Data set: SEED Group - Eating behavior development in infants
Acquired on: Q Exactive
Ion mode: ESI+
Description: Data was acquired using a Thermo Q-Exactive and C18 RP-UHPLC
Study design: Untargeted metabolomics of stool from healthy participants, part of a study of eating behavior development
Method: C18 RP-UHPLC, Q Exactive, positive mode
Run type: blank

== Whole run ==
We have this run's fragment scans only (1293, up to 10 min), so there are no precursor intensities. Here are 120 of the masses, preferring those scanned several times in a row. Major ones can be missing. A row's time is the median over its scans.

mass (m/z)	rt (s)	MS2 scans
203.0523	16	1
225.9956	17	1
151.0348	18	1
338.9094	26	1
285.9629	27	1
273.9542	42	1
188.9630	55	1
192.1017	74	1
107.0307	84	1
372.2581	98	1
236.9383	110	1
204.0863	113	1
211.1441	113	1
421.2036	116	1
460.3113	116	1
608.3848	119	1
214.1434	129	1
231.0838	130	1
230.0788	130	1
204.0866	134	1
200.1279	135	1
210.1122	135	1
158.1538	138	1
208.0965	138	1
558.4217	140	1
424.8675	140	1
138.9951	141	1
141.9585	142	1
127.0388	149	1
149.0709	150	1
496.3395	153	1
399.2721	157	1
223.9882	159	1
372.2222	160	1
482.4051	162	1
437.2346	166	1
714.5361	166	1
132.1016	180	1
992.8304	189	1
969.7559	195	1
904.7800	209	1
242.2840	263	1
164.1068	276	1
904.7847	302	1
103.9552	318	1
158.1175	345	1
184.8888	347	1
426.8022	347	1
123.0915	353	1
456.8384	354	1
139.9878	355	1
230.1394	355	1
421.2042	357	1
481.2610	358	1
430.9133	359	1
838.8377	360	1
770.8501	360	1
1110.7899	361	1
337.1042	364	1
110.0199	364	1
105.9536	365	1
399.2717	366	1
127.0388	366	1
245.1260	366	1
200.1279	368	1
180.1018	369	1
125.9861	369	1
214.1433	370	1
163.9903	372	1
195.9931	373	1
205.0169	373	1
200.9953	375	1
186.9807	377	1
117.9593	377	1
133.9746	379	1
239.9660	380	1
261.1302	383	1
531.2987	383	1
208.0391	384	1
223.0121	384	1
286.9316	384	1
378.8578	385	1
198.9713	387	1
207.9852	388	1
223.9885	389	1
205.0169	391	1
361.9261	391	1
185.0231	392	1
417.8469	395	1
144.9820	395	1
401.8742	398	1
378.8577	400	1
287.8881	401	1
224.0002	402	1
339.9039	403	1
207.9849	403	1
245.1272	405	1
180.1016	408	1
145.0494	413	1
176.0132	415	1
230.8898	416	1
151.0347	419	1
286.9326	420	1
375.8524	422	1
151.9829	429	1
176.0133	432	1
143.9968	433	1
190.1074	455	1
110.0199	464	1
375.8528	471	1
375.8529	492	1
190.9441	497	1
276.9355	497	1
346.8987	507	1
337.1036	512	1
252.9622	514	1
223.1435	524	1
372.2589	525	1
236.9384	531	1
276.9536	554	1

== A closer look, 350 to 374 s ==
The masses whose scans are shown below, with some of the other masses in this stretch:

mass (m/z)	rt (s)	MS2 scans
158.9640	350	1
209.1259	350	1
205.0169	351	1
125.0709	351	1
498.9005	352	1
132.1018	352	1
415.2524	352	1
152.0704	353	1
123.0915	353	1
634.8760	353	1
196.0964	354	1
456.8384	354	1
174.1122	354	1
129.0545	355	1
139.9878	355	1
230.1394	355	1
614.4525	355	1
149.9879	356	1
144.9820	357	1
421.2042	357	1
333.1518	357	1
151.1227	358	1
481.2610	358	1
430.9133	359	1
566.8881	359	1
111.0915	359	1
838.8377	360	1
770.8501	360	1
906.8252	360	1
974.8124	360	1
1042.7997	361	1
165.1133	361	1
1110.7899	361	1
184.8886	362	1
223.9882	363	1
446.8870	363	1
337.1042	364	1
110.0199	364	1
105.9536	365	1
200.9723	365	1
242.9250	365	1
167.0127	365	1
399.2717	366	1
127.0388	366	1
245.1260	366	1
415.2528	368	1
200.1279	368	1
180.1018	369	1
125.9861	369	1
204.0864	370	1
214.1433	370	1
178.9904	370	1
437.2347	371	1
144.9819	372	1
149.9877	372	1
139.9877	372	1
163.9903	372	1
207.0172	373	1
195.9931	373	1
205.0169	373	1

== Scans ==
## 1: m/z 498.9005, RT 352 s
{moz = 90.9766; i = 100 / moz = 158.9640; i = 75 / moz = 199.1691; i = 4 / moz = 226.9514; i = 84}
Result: Likely salt cluster ion.

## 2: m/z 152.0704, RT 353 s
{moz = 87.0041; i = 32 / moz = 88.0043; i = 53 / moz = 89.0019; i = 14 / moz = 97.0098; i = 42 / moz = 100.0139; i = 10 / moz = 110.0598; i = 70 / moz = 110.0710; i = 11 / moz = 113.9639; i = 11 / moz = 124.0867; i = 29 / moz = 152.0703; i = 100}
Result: Likely formula C8H9NO2 ([M+H]+, ion C8H10NO2+).

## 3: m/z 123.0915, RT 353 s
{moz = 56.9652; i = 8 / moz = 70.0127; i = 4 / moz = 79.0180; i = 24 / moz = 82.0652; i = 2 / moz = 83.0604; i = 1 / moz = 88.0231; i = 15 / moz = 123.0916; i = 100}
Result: Ion formula probably C7H11N2+. The call may need more than this one scan.

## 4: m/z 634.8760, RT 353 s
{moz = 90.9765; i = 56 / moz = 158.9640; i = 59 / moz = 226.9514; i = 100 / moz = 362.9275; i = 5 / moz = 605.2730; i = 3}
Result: Likely salt cluster ion.

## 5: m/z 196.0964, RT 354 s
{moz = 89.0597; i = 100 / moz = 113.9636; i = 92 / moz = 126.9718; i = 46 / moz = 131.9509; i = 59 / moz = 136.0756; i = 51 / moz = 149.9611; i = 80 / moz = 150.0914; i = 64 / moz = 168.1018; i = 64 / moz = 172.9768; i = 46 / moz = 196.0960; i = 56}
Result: Likely formula C10H13NO3 ([M+H]+, ion C10H14NO3+).

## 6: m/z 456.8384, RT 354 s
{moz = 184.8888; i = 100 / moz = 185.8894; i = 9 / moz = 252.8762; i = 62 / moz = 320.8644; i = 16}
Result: Likely inorganic or metal-containing ion.

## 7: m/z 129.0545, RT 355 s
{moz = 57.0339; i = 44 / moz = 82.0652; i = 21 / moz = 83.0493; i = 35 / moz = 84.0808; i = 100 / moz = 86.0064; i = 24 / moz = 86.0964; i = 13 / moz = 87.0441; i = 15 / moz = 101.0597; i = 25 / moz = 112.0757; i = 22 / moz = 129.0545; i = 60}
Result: Losses from the precursor: CO to 101.0597, C2H2O to 87.0441, CH2O2 to 83.0493. By mass alone: 101.0597 C5H9O2+, 87.0441 C4H7O2+, 83.0493 C5H7O+, 57.0339 C3H5O+. Formula: undetermined. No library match.

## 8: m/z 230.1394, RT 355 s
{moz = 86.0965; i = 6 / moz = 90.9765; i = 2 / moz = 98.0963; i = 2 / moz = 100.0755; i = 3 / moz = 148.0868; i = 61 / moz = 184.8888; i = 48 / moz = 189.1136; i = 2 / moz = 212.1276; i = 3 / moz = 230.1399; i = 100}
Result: Likely formula C12H15N5 ([M+H]+, ion C12H16N5+). A better scan would help confirm this.
Peak assignments: 230.1399 = C12H16N5+ (precursor); 148.0868 = C8H10N3+; 86.0965 = C5H12N+
Structure candidates for C12H15N5 [M+H]+, most likely first: Cc1cc(Nc2nc(C)cc(C)n2)nc(C)n1 (in silico), p=0.05; Cc1cc(C)nc(Nc2nc(C)cc(C)n2)n1, p=0.04; Cc1cc(Nc2cc(C)nc(C)n2)nc(C)n1, p=0.03; other, p=0.88

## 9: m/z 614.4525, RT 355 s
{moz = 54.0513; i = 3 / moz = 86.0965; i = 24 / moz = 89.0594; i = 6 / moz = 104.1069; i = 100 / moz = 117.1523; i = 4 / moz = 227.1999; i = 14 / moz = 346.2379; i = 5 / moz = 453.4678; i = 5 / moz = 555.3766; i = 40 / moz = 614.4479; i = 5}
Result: A weak lead: LPC O-24:1, C32H66NO6P, [M+Na]+.
Peak assignments: 614.4479 = C32H66NNaO6P+ (precursor); 555.3766 = C29H57NaO6P+; 453.4678 = C30H61O2+; 227.1999 = C14H27O2+; 104.1069 = C5H14NO+; 86.0965 = C5H12N+

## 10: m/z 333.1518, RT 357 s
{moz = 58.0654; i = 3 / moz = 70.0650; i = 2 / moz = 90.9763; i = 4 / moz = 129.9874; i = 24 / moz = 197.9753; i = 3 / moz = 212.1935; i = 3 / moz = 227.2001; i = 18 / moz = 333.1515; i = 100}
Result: By mass alone: 70.0650 C4H8N+, 58.0654 C3H8N+. Formula: undetermined. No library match.

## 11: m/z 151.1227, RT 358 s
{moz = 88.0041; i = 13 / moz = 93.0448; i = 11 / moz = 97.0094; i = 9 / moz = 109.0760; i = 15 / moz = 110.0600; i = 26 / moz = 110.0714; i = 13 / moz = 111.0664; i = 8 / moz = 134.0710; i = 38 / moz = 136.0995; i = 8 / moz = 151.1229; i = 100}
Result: Ion formula probably C9H15N2+.

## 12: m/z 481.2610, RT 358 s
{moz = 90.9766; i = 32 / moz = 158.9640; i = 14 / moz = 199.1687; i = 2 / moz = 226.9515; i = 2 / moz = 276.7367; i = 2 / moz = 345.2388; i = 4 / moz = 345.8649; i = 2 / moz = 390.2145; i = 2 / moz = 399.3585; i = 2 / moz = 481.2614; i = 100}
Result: The ion is C20H42NaO11+. Another ion of the same compound would help confirm this.

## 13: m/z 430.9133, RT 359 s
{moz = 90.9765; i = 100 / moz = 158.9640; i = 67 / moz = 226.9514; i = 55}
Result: Likely salt cluster ion.

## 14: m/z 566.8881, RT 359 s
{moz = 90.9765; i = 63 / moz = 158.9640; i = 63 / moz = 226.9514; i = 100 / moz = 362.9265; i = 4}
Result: Likely salt cluster ion.

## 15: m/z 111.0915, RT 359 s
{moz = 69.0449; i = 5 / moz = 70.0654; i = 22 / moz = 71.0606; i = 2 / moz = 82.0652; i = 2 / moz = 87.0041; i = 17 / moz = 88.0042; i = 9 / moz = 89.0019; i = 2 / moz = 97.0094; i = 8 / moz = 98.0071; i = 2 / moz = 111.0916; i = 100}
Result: The ion is C6H11N2+. A better scan would help confirm this.

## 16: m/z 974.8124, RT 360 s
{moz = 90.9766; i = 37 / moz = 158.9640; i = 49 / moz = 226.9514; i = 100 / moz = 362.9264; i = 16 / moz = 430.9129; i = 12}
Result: Likely salt cluster ion.

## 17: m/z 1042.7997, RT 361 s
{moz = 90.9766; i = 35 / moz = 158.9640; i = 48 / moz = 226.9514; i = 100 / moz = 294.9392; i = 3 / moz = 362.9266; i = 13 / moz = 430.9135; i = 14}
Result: Likely salt cluster ion.

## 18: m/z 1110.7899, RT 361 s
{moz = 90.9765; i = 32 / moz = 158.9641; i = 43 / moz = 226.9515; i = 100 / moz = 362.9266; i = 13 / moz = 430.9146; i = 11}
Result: Likely salt cluster ion.

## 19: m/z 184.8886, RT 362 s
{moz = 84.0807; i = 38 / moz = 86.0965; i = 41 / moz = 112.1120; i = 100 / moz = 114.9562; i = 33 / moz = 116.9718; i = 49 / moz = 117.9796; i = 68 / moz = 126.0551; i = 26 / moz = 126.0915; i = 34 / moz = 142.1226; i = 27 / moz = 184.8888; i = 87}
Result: Formula: undetermined. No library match.

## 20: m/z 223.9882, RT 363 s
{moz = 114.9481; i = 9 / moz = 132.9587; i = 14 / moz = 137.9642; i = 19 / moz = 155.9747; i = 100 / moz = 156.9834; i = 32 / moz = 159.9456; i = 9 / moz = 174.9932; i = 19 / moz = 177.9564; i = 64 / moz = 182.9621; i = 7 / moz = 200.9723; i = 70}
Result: Likely inorganic or metal-containing ion.

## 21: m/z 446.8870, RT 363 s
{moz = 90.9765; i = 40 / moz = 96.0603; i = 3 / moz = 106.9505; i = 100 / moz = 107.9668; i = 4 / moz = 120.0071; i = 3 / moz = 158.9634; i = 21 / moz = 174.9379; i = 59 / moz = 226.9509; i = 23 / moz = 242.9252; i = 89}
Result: Likely inorganic or metal-containing ion.

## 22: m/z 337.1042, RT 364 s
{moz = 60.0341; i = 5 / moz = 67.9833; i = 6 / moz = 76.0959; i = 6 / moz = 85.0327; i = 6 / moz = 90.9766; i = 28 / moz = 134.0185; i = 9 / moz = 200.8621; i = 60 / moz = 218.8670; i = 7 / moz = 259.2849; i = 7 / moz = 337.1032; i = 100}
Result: The ion is C18H18NaO5+. Another ion of the same compound would help confirm this.

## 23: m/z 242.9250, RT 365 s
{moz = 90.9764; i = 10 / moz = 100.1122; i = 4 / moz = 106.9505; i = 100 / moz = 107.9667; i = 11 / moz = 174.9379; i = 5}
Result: Likely inorganic or metal-containing ion.

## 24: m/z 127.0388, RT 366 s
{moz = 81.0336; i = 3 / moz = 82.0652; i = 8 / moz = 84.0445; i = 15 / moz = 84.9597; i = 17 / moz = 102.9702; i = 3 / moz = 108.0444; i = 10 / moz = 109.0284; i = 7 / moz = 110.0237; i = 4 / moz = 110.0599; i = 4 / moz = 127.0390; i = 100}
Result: The ion is C6H7O3+.

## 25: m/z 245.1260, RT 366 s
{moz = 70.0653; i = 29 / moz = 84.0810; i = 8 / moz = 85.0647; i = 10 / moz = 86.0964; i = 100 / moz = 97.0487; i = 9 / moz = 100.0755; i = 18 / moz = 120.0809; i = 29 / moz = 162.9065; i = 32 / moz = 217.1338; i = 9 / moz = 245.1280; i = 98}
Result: By mass alone: 120.0809 C8H10N+, 100.0755 C5H10NO+, 86.0964 C5H12N+, 85.0647 C5H9O+, 84.0810 C5H10N+, 70.0653 C4H8N+. Possible markers: 120.0809 (phenylalanine immonium), 86.0964 (leucine or isoleucine immonium), 70.0653 (proline immonium). Formula: undetermined. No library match.

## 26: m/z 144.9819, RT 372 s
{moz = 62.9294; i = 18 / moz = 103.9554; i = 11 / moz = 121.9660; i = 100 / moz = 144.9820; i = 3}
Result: Likely inorganic or metal-containing ion.

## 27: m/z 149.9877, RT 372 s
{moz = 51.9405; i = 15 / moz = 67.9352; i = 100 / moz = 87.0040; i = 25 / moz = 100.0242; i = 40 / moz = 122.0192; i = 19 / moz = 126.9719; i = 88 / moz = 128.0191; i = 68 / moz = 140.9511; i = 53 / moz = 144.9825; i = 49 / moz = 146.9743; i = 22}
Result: Likely inorganic or metal-containing ion.

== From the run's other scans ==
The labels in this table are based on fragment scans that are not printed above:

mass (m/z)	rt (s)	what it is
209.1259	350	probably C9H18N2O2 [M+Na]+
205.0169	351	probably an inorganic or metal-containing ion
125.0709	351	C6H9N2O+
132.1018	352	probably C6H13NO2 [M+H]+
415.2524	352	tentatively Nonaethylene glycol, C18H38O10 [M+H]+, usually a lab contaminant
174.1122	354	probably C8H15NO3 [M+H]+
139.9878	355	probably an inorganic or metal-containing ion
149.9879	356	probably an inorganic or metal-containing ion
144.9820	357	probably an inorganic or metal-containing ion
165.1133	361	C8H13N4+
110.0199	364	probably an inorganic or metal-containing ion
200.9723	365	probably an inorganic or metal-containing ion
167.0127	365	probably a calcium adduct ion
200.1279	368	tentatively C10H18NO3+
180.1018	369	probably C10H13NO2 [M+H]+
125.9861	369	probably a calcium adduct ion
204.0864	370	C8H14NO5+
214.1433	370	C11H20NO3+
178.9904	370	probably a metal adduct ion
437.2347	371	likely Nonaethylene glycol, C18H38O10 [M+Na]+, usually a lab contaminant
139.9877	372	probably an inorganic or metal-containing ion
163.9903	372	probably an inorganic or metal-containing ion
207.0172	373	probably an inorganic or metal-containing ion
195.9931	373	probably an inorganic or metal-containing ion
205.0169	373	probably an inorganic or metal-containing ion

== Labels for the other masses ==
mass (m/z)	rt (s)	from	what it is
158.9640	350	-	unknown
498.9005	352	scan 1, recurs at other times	probably a salt cluster ion (perhaps background, or a peak's tail)
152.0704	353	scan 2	probably C8H9NO2 [M+H]+
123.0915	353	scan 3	tentatively C7H11N2+
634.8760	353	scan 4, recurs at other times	probably a salt cluster ion (perhaps background, or a peak's tail)
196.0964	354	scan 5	probably C10H13NO3 [M+H]+
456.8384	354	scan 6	probably an inorganic or metal-containing ion
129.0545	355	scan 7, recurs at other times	unknown (perhaps background, or a peak's tail)
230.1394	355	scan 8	probably C12H15N5 [M+H]+
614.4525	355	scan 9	tentatively LPC O-24:1, C32H66NO6P [M+Na]+
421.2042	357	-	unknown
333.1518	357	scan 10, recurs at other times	unknown (perhaps background, or a peak's tail)
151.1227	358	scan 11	tentatively C9H15N2+
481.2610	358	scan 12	probably C20H42NaO11+
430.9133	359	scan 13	probably a salt cluster ion
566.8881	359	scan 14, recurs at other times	probably a salt cluster ion (perhaps background, or a peak's tail)
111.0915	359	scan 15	probably C6H11N2+
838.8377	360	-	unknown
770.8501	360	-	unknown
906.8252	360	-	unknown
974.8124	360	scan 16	probably a salt cluster ion
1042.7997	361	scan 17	probably a salt cluster ion
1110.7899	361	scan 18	probably a salt cluster ion
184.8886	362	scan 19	unknown
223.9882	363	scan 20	probably an inorganic or metal-containing ion
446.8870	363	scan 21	probably an inorganic or metal-containing ion
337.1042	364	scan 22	probably C18H18NaO5+
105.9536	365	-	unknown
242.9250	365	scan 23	probably an inorganic or metal-containing ion
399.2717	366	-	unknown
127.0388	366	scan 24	probably C6H7O3+
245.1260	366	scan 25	unknown
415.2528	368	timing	probably [M+H]+ of the molecule that gives 437.2347 (likely Nonaethylene glycol), usually a lab contaminant
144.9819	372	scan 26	probably an inorganic or metal-containing ion
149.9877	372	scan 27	probably an inorganic or metal-containing ion

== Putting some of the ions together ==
- At 371 s, 2 masses probably come from one molecule, likely Nonaethylene glycol (C18H38O10), usually a lab contaminant: 437.2347 [M+Na]+ and 415.2528 [M+H]+.